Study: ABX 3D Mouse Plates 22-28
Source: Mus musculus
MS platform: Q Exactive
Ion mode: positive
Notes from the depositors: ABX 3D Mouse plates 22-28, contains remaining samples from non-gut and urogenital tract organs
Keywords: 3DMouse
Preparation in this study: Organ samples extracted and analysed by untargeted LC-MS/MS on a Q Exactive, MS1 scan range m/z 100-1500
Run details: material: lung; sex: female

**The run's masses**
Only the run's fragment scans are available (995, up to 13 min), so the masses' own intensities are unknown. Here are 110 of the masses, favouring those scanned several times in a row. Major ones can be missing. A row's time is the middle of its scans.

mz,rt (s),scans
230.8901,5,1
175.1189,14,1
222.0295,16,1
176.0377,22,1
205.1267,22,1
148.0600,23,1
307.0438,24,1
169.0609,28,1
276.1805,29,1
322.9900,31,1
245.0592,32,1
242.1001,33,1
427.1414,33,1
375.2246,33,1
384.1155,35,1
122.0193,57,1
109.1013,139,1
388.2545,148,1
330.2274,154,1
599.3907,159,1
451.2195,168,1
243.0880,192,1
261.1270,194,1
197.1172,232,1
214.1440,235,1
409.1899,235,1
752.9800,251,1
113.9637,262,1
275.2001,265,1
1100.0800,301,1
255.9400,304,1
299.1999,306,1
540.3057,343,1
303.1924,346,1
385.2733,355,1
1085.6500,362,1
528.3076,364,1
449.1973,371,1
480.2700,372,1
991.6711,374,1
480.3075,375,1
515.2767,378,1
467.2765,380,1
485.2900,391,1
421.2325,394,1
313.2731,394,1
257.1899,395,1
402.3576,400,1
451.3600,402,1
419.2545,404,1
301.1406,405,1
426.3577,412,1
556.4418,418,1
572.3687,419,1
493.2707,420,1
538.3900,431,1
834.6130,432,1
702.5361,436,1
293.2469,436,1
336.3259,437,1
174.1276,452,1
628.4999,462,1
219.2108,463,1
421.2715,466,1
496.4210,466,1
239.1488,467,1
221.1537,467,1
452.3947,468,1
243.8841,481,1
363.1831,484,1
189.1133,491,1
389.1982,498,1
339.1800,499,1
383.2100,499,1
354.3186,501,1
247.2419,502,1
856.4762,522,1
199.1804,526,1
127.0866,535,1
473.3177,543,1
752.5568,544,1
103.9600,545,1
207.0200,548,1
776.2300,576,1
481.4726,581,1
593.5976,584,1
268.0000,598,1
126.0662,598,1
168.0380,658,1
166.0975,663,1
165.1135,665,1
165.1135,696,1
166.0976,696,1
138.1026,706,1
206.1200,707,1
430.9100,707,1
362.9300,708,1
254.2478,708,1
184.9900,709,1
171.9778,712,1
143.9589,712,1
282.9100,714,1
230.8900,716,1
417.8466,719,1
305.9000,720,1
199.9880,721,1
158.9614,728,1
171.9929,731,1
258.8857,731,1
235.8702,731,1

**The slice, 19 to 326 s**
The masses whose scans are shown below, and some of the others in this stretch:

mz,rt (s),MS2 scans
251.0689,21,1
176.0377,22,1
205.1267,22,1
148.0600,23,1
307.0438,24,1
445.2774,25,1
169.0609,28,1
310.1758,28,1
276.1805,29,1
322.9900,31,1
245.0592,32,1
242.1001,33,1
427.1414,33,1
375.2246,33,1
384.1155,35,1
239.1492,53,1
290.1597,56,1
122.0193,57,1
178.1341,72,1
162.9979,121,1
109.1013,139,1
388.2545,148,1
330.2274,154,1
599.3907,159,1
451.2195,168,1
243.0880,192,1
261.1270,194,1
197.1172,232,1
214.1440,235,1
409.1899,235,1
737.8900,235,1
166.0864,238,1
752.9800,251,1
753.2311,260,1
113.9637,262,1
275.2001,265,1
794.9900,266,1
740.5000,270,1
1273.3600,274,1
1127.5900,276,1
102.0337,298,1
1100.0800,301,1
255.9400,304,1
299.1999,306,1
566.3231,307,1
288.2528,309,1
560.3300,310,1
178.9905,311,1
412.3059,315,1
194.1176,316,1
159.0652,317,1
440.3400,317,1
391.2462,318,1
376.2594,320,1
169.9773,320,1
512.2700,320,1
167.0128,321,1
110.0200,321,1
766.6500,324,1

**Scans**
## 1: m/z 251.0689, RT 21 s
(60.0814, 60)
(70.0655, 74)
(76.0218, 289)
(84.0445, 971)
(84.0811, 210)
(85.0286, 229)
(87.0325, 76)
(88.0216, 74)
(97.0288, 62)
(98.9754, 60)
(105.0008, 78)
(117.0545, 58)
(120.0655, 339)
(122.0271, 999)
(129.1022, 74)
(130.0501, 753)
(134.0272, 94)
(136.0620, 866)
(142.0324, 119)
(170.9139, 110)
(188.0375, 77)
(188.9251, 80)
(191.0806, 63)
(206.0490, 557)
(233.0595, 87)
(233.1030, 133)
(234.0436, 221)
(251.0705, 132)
Likely gamma-Glutamylcysteine, NC(CCC(=O)NC(CS)C(=O)O)C(=O)O (C8H14N2O5S, [M+H]+). Likely class: Carboxylic acids and derivatives.
Chance of each structure for C8H14N2O5S [M+H]+:
gamma-Glutamylcysteine, NC(CCC(=O)NC(CS)C(=O)O)C(=O)O, p=81%
something else, p=19%
Peaks:
60.0814 C3H10N+
70.0655 C4H8N+
76.0218 C2H6NS+
84.0445 C4H6NO+
84.0811 C5H10N+
85.0286 C4H5O2+
88.0216 C3H6NS+
97.0288 C5H5O2+
98.9754 H3O4S+
105.0008 C3H5O2S+
117.0545 C5H9O3+
120.0655 C4H10NO3+
122.0271 C3H8NO2S+
129.1022 C6H13N2O+
130.0501 C5H8NO3+
134.0272 C4H8NO2S+
142.0324 C6H8NOS+
188.0375 C7H10NO3S+
206.0490 C7H12NO4S+
233.0595 C8H13N2O4S+
234.0436 C8H12NO5S+
251.0705 C8H15N2O5S+ (precursor)

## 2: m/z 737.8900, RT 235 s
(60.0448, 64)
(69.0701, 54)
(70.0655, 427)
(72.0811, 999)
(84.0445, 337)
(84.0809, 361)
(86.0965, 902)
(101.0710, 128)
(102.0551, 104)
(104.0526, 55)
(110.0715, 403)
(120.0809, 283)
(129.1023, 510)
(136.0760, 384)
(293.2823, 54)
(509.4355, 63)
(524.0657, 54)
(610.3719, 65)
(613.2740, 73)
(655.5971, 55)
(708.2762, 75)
Low-mass fragments fit 136.0760 C8H10NO+, 129.1023 C6H13N2O+, 120.0809 C8H10N+, 110.0715 C5H8N3+, 102.0551 C4H8NO2+, 101.0710 C4H9N2O+, 86.0965 C5H12N+, 84.0809 C5H10N+, 84.0445 C4H6NO+, 72.0811 C4H10N+, 70.0655 C4H8N+, 69.0701 C5H9+, 60.0448 C2H6NO+. Possible markers: 136.0760 (tyrosine immonium), 120.0809 (phenylalanine immonium), 110.0715 (histidine immonium). No confident formula. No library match.

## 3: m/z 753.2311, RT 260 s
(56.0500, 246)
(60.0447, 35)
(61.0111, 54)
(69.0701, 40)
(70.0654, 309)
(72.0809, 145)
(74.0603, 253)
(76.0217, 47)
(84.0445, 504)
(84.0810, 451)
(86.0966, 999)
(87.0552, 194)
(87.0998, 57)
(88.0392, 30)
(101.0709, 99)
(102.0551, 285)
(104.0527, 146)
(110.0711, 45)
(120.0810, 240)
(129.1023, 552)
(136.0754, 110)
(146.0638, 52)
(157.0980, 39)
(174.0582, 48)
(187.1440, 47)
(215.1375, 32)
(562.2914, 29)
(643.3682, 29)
Low-mass fragments fit 129.1023 C6H13N2O+, 120.0810 C8H10N+, 102.0551 C4H8NO2+, 101.0709 C4H9N2O+, 87.0552 C3H7N2O+, 86.0966 C5H12N+, 84.0810 C5H10N+, 84.0445 C4H6NO+, 74.0603 C3H8NO+, 72.0809 C4H10N+, 70.0654 C4H8N+, 56.0500 C3H6N+. Possible markers: 120.0810 (phenylalanine immonium), 86.0966 (leucine or isoleucine immonium), 84.0810 (lysine or pipecolate immonium). No confident formula. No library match.

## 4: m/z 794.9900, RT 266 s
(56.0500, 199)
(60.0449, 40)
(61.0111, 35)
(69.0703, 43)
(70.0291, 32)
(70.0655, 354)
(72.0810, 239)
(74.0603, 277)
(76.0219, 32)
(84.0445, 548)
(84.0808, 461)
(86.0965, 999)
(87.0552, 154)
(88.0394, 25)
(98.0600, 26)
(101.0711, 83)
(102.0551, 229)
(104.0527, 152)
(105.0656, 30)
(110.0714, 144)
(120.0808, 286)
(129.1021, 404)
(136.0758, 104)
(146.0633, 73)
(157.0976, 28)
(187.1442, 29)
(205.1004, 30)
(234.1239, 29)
Low-mass fragments fit 136.0758 C8H10NO+, 129.1021 C6H13N2O+, 120.0808 C8H10N+, 110.0714 C5H8N3+, 102.0551 C4H8NO2+, 101.0711 C4H9N2O+, 87.0552 C3H7N2O+, 86.0965 C5H12N+, 84.0808 C5H10N+, 84.0445 C4H6NO+, 74.0603 C3H8NO+, 72.0810 C4H10N+, 70.0655 C4H8N+, 56.0500 C3H6N+. Possible markers: 120.0808 (phenylalanine immonium), 86.0965 (leucine or isoleucine immonium), 84.0808 (lysine or pipecolate immonium). No confident formula. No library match.

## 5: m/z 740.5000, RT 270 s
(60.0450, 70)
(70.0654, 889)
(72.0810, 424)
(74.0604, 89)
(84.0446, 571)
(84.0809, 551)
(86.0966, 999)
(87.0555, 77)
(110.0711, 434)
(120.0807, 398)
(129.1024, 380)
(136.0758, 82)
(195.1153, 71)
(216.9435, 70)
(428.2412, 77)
Low-mass fragments fit 136.0758 C8H10NO+, 129.1024 C6H13N2O+, 120.0807 C8H10N+, 110.0711 C5H8N3+, 87.0555 C3H7N2O+, 86.0966 C5H12N+, 84.0809 C5H10N+, 84.0446 C4H6NO+, 74.0604 C3H8NO+, 72.0810 C4H10N+, 70.0654 C4H8N+, 60.0450 C2H6NO+. Possible markers: 120.0807 (phenylalanine immonium), 110.0711 (histidine immonium), 86.0966 (leucine or isoleucine immonium). No confident formula. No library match.

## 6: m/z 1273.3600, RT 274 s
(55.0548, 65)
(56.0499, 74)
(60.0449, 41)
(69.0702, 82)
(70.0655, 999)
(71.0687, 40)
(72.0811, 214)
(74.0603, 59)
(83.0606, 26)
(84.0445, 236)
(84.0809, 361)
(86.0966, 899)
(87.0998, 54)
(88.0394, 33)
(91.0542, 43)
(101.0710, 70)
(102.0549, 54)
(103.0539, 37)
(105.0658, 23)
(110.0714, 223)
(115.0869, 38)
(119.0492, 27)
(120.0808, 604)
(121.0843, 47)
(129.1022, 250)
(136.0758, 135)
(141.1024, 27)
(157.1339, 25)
Low-mass fragments fit 136.0758 C8H10NO+, 129.1022 C6H13N2O+, 120.0808 C8H10N+, 110.0714 C5H8N3+, 102.0549 C4H8NO2+, 101.0710 C4H9N2O+, 86.0966 C5H12N+, 84.0809 C5H10N+, 84.0445 C4H6NO+, 74.0603 C3H8NO+, 72.0811 C4H10N+, 70.0655 C4H8N+, 69.0702 C5H9+, 56.0499 C3H6N+, 55.0548 C4H7+. Possible markers: 120.0808 (phenylalanine immonium), 110.0714 (histidine immonium), 86.0966 (leucine or isoleucine immonium). No confident formula. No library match.

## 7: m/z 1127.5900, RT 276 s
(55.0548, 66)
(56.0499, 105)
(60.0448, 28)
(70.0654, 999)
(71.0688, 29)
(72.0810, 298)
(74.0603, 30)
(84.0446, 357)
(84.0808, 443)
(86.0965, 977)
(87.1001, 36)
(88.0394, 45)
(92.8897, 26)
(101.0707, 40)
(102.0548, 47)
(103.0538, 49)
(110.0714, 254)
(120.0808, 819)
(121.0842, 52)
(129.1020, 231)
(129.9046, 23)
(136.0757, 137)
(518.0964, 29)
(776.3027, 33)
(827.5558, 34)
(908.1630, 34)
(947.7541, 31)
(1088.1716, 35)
Low-mass fragments fit 136.0757 C8H10NO+, 120.0808 C8H10N+, 110.0714 C5H8N3+, 86.0965 C5H12N+, 84.0808 C5H10N+, 84.0446 C4H6NO+, 72.0810 C4H10N+, 70.0654 C4H8N+, 56.0499 C3H6N+, 55.0548 C4H7+. Possible markers: 120.0808 (phenylalanine immonium), 110.0714 (histidine immonium), 86.0965 (leucine or isoleucine immonium). No confident formula. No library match.

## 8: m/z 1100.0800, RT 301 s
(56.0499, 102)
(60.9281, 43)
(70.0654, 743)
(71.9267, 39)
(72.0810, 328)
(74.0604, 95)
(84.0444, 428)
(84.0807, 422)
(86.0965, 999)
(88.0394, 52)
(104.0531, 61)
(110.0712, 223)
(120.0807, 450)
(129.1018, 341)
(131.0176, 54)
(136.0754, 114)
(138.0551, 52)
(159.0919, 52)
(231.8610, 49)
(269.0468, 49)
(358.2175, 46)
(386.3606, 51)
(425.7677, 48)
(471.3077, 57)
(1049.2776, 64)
Low-mass fragments fit 159.0919 C10H11N2+, 138.0551 C7H8NO2+, 120.0807 C8H10N+, 110.0712 C5H8N3+, 88.0394 C3H6NO2+, 86.0965 C5H12N+, 84.0807 C5H10N+, 84.0444 C4H6NO+, 74.0604 C3H8NO+, 72.0810 C4H10N+, 70.0654 C4H8N+, 56.0499 C3H6N+. Possible markers: 120.0807 (phenylalanine immonium), 110.0712 (histidine immonium), 86.0965 (leucine or isoleucine immonium). No confident formula. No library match.

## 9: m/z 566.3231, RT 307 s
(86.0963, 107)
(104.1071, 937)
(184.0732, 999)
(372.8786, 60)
Tentatively the lipid LPC 22:7 (C30H48NO7P, [M+H]+).
Peaks:
86.0963 C5H12N+
104.1071 C5H14NO+
184.0732 C5H15NO4P+

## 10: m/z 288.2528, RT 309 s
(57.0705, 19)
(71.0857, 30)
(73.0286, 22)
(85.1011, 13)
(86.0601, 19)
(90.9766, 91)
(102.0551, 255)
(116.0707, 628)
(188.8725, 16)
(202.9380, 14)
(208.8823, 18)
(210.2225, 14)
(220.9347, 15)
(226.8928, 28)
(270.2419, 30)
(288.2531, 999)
[M+H]+ of C16H33NO3; probably 2-(dodecylamino)-3-hydroxybutanoic acid, CCCCCCCCCCCCNC(C(=O)O)C(C)O or a near isomer. Likely class: Carboxylic acids and derivatives.
Chance of each structure for C16H33NO3 [M+H]+:
2-(dodecylamino)-3-hydroxybutanoic acid, CCCCCCCCCCCCNC(C(=O)O)C(C)O, p=35%
3-[2-hydroxydodecyl(methyl)amino]propanoic acid, CCCCCCCCCCC(O)CN(C)CCC(=O)O, p=6%
something else, p=59%
Peaks:
71.0857 C5H11+
102.0551 C4H8NO2+
116.0707 C5H10NO2+
270.2419 C16H32NO2+
288.2531 C16H34NO3+ (precursor)

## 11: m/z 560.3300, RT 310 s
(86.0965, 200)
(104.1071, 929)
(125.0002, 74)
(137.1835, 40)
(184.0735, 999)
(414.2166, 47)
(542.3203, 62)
Best ion formula, uncertain: C26H52NNaO8P+. This ion alone may not settle the call.
Peaks:
86.0965 C5H12N+
104.1071 C5H14NO+
542.3203 C26H50NNaO7P+

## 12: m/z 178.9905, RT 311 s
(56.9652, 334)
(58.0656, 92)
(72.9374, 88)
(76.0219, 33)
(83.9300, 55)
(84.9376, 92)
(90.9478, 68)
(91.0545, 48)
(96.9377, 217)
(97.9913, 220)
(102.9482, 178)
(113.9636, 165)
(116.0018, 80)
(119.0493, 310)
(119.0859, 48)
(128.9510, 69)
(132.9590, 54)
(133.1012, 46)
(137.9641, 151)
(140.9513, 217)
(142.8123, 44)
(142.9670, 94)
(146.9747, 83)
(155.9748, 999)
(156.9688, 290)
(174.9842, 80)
Reads as inorganic or metal-containing ion.

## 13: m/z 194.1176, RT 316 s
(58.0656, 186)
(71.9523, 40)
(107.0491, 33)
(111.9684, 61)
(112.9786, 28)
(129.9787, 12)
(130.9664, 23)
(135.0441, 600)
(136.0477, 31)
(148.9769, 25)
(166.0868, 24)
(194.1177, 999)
Tentatively (4-carboxyphenyl)methyl-trimethylazanium, C[N+](C)(C)Cc1ccc(C(=O)O)cc1 (C11H16NO2, [M]+).
Chance of each structure for C11H16NO2 [M]+:
(4-carboxyphenyl)methyl-trimethylazanium, C[N+](C)(C)Cc1ccc(C(=O)O)cc1, p=57%
(3-carboxyphenyl)methyl-trimethylazanium, C[N+](C)(C)Cc1cccc(C(=O)O)c1, p=6%
something else, p=37%
Peaks:
58.0656 C3H8N+
107.0491 C7H7O+
135.0441 C8H7O2+
194.1177 C11H16NO2+ (precursor)

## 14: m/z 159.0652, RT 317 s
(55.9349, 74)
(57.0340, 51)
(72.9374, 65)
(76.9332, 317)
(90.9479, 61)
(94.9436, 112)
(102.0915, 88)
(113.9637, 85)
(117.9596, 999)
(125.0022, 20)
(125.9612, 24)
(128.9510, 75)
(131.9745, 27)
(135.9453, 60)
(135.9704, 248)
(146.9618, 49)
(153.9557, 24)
Best ion formula, uncertain: C7H11O4+. A better scan would help confirm this. Some main peaks are unassigned, so the spectrum may be mixed.

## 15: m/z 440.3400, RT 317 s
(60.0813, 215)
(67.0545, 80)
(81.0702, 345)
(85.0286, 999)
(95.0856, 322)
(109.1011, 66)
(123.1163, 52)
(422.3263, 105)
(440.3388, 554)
Low-mass fragments fit 123.1163 C9H15+, 109.1011 C8H13+, 95.0856 C7H11+, 85.0286 C4H5O2+, 81.0702 C6H9+, 67.0545 C5H7+, 60.0813 C3H10N+. Possible markers: 85.0286 (the acylcarnitine marker). Candidate ion formulas, none certain: C24H47N3O2P+, score 0.10. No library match.

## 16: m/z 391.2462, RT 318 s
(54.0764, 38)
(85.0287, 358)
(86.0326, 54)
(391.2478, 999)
Best ion formula, uncertain: C23H35O5+. A better scan would help confirm this.
Peaks:
85.0287 C4H5O2+
391.2478 C23H35O5+ (precursor)

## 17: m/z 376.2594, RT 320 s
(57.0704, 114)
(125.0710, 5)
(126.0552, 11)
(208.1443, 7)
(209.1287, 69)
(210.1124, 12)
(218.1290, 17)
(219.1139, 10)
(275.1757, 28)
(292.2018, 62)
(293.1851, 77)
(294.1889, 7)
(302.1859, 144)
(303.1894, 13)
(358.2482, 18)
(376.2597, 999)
Likely CC(C)(C)C(=O)Nc1cc(NC(=O)C(C)(C)C)cc(NC(=O)C(C)(C)C)c1 (C21H33N3O3, [M+H]+). Likely class: Benzene and substituted derivatives.
Chance of each structure for C21H33N3O3 [M+H]+:
CC(C)(C)C(=O)Nc1cc(NC(=O)C(C)(C)C)cc(NC(=O)C(C)(C)C)c1, p=75%
something else, p=25%
Peaks:
57.0704 C4H9+
126.0552 C6H8NO2+
208.1443 C11H18N3O+
209.1287 C11H17N2O2+
210.1124 C11H16NO3+
218.1290 C12H16N3O+
219.1139 C12H15N2O2+
275.1757 C16H23N2O2+
292.2018 C16H26N3O2+
293.1851 C16H25N2O3+
302.1859 C17H24N3O2+
358.2482 C21H32N3O2+
376.2597 C21H34N3O3+ (precursor)

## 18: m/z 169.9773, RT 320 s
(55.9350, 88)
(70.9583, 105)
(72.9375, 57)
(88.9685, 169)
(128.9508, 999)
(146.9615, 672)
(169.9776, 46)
Reads as inorganic or metal-containing ion.

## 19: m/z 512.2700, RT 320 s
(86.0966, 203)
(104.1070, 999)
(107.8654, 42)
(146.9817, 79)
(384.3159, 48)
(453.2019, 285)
Low-mass fragments fit 104.1070 C5H14NO+, 86.0966 C5H12N+. Possible markers: 104.1070 (choline), 86.0966 (leucine or isoleucine immonium). No confident formula. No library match.

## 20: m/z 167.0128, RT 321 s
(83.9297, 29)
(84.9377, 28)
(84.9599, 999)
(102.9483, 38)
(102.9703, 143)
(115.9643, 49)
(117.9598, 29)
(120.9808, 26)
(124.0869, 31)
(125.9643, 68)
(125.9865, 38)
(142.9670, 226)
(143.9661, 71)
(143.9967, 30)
Reads as inorganic or metal-containing ion.

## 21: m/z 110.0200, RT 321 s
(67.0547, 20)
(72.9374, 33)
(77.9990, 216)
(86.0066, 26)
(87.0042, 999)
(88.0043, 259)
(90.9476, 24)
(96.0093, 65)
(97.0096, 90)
Reads as inorganic or metal-containing ion. A better scan would help confirm this.

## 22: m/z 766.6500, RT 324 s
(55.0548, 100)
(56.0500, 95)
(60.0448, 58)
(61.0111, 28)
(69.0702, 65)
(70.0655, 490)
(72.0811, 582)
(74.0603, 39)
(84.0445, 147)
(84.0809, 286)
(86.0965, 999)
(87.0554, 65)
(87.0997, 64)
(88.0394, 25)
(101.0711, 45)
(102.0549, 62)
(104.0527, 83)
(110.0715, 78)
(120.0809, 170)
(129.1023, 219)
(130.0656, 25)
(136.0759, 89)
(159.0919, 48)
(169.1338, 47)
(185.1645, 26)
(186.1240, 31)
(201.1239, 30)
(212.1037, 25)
Low-mass fragments fit 136.0759 C8H10NO+, 129.1023 C6H13N2O+, 120.0809 C8H10N+, 110.0715 C5H8N3+, 102.0549 C4H8NO2+, 87.0554 C3H7N2O+, 86.0965 C5H12N+, 84.0809 C5H10N+, 84.0445 C4H6NO+, 72.0811 C4H10N+, 70.0655 C4H8N+, 69.0702 C5H9+, 60.0448 C2H6NO+, 56.0500 C3H6N+, 55.0548 C4H7+. Possible markers: 120.0809 (phenylalanine immonium), 86.0965 (leucine or isoleucine immonium), 84.0809 (lysine or pipecolate immonium). No confident formula. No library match.

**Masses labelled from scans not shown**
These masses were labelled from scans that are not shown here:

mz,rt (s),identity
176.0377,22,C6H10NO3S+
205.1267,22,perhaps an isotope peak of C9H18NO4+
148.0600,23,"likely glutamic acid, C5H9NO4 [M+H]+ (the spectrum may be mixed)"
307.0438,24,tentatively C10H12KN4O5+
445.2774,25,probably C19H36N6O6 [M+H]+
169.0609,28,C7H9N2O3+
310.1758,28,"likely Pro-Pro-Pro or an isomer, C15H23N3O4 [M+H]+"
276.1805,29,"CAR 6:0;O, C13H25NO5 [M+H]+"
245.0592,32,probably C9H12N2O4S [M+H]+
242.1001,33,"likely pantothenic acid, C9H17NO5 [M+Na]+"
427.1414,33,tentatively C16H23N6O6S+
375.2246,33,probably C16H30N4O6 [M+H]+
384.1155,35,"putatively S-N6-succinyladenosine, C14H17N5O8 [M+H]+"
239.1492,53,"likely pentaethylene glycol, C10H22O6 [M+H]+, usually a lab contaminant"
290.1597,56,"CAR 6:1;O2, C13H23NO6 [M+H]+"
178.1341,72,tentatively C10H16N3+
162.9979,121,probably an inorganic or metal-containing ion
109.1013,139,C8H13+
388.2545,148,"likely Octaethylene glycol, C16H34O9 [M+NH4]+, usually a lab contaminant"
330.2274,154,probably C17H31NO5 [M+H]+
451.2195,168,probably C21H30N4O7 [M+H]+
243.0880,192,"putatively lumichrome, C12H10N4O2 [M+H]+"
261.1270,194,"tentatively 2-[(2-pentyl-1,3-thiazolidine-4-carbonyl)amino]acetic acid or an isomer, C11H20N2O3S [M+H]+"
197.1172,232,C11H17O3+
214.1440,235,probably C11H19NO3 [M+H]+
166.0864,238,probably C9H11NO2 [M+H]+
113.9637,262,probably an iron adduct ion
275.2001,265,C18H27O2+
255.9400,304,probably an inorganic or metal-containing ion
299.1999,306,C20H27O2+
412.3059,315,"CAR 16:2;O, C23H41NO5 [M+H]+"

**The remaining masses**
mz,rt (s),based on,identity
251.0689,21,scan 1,"likely gamma-Glutamylcysteine, C8H14N2O5S [M+H]+"
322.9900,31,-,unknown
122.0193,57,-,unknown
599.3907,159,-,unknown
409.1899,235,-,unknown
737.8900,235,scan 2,unknown
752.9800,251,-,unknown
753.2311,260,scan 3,unknown
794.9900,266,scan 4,unknown
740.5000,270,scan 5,unknown
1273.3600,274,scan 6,unknown
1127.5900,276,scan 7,unknown
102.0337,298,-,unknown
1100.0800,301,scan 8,unknown
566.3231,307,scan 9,"tentatively LPC 22:7, C30H48NO7P [M+H]+"
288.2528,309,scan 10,"likely 2-(dodecylamino)-3-hydroxybutanoic acid or an isomer, C16H33NO3 [M+H]+"
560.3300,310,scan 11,tentatively C26H52NNaO8P+
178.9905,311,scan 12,probably an inorganic or metal-containing ion
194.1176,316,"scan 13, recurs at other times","tentatively (4-carboxyphenyl)methyl-trimethylazanium, C11H16NO2 [M]+, usually a lab contaminant (perhaps background, or a peak's tail)"
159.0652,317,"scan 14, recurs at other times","tentatively C7H11O4+ (the spectrum may be mixed) (perhaps background, or a peak's tail)"
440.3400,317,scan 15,unknown
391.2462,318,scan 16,tentatively C23H35O5+
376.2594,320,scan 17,"likely CC(C)(C)C(=O)Nc1cc(NC(=O)C(C)(C)C)cc(NC(=O)C(C)(C)C)c1, C21H33N3O3 [M+H]+, usually a lab contaminant"
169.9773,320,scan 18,probably an inorganic or metal-containing ion
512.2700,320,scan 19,unknown
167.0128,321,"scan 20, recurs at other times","probably an inorganic or metal-containing ion (perhaps background, or a peak's tail)"
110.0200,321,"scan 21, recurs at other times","probably an inorganic or metal-containing ion (perhaps background, or a peak's tail)"
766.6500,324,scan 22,unknown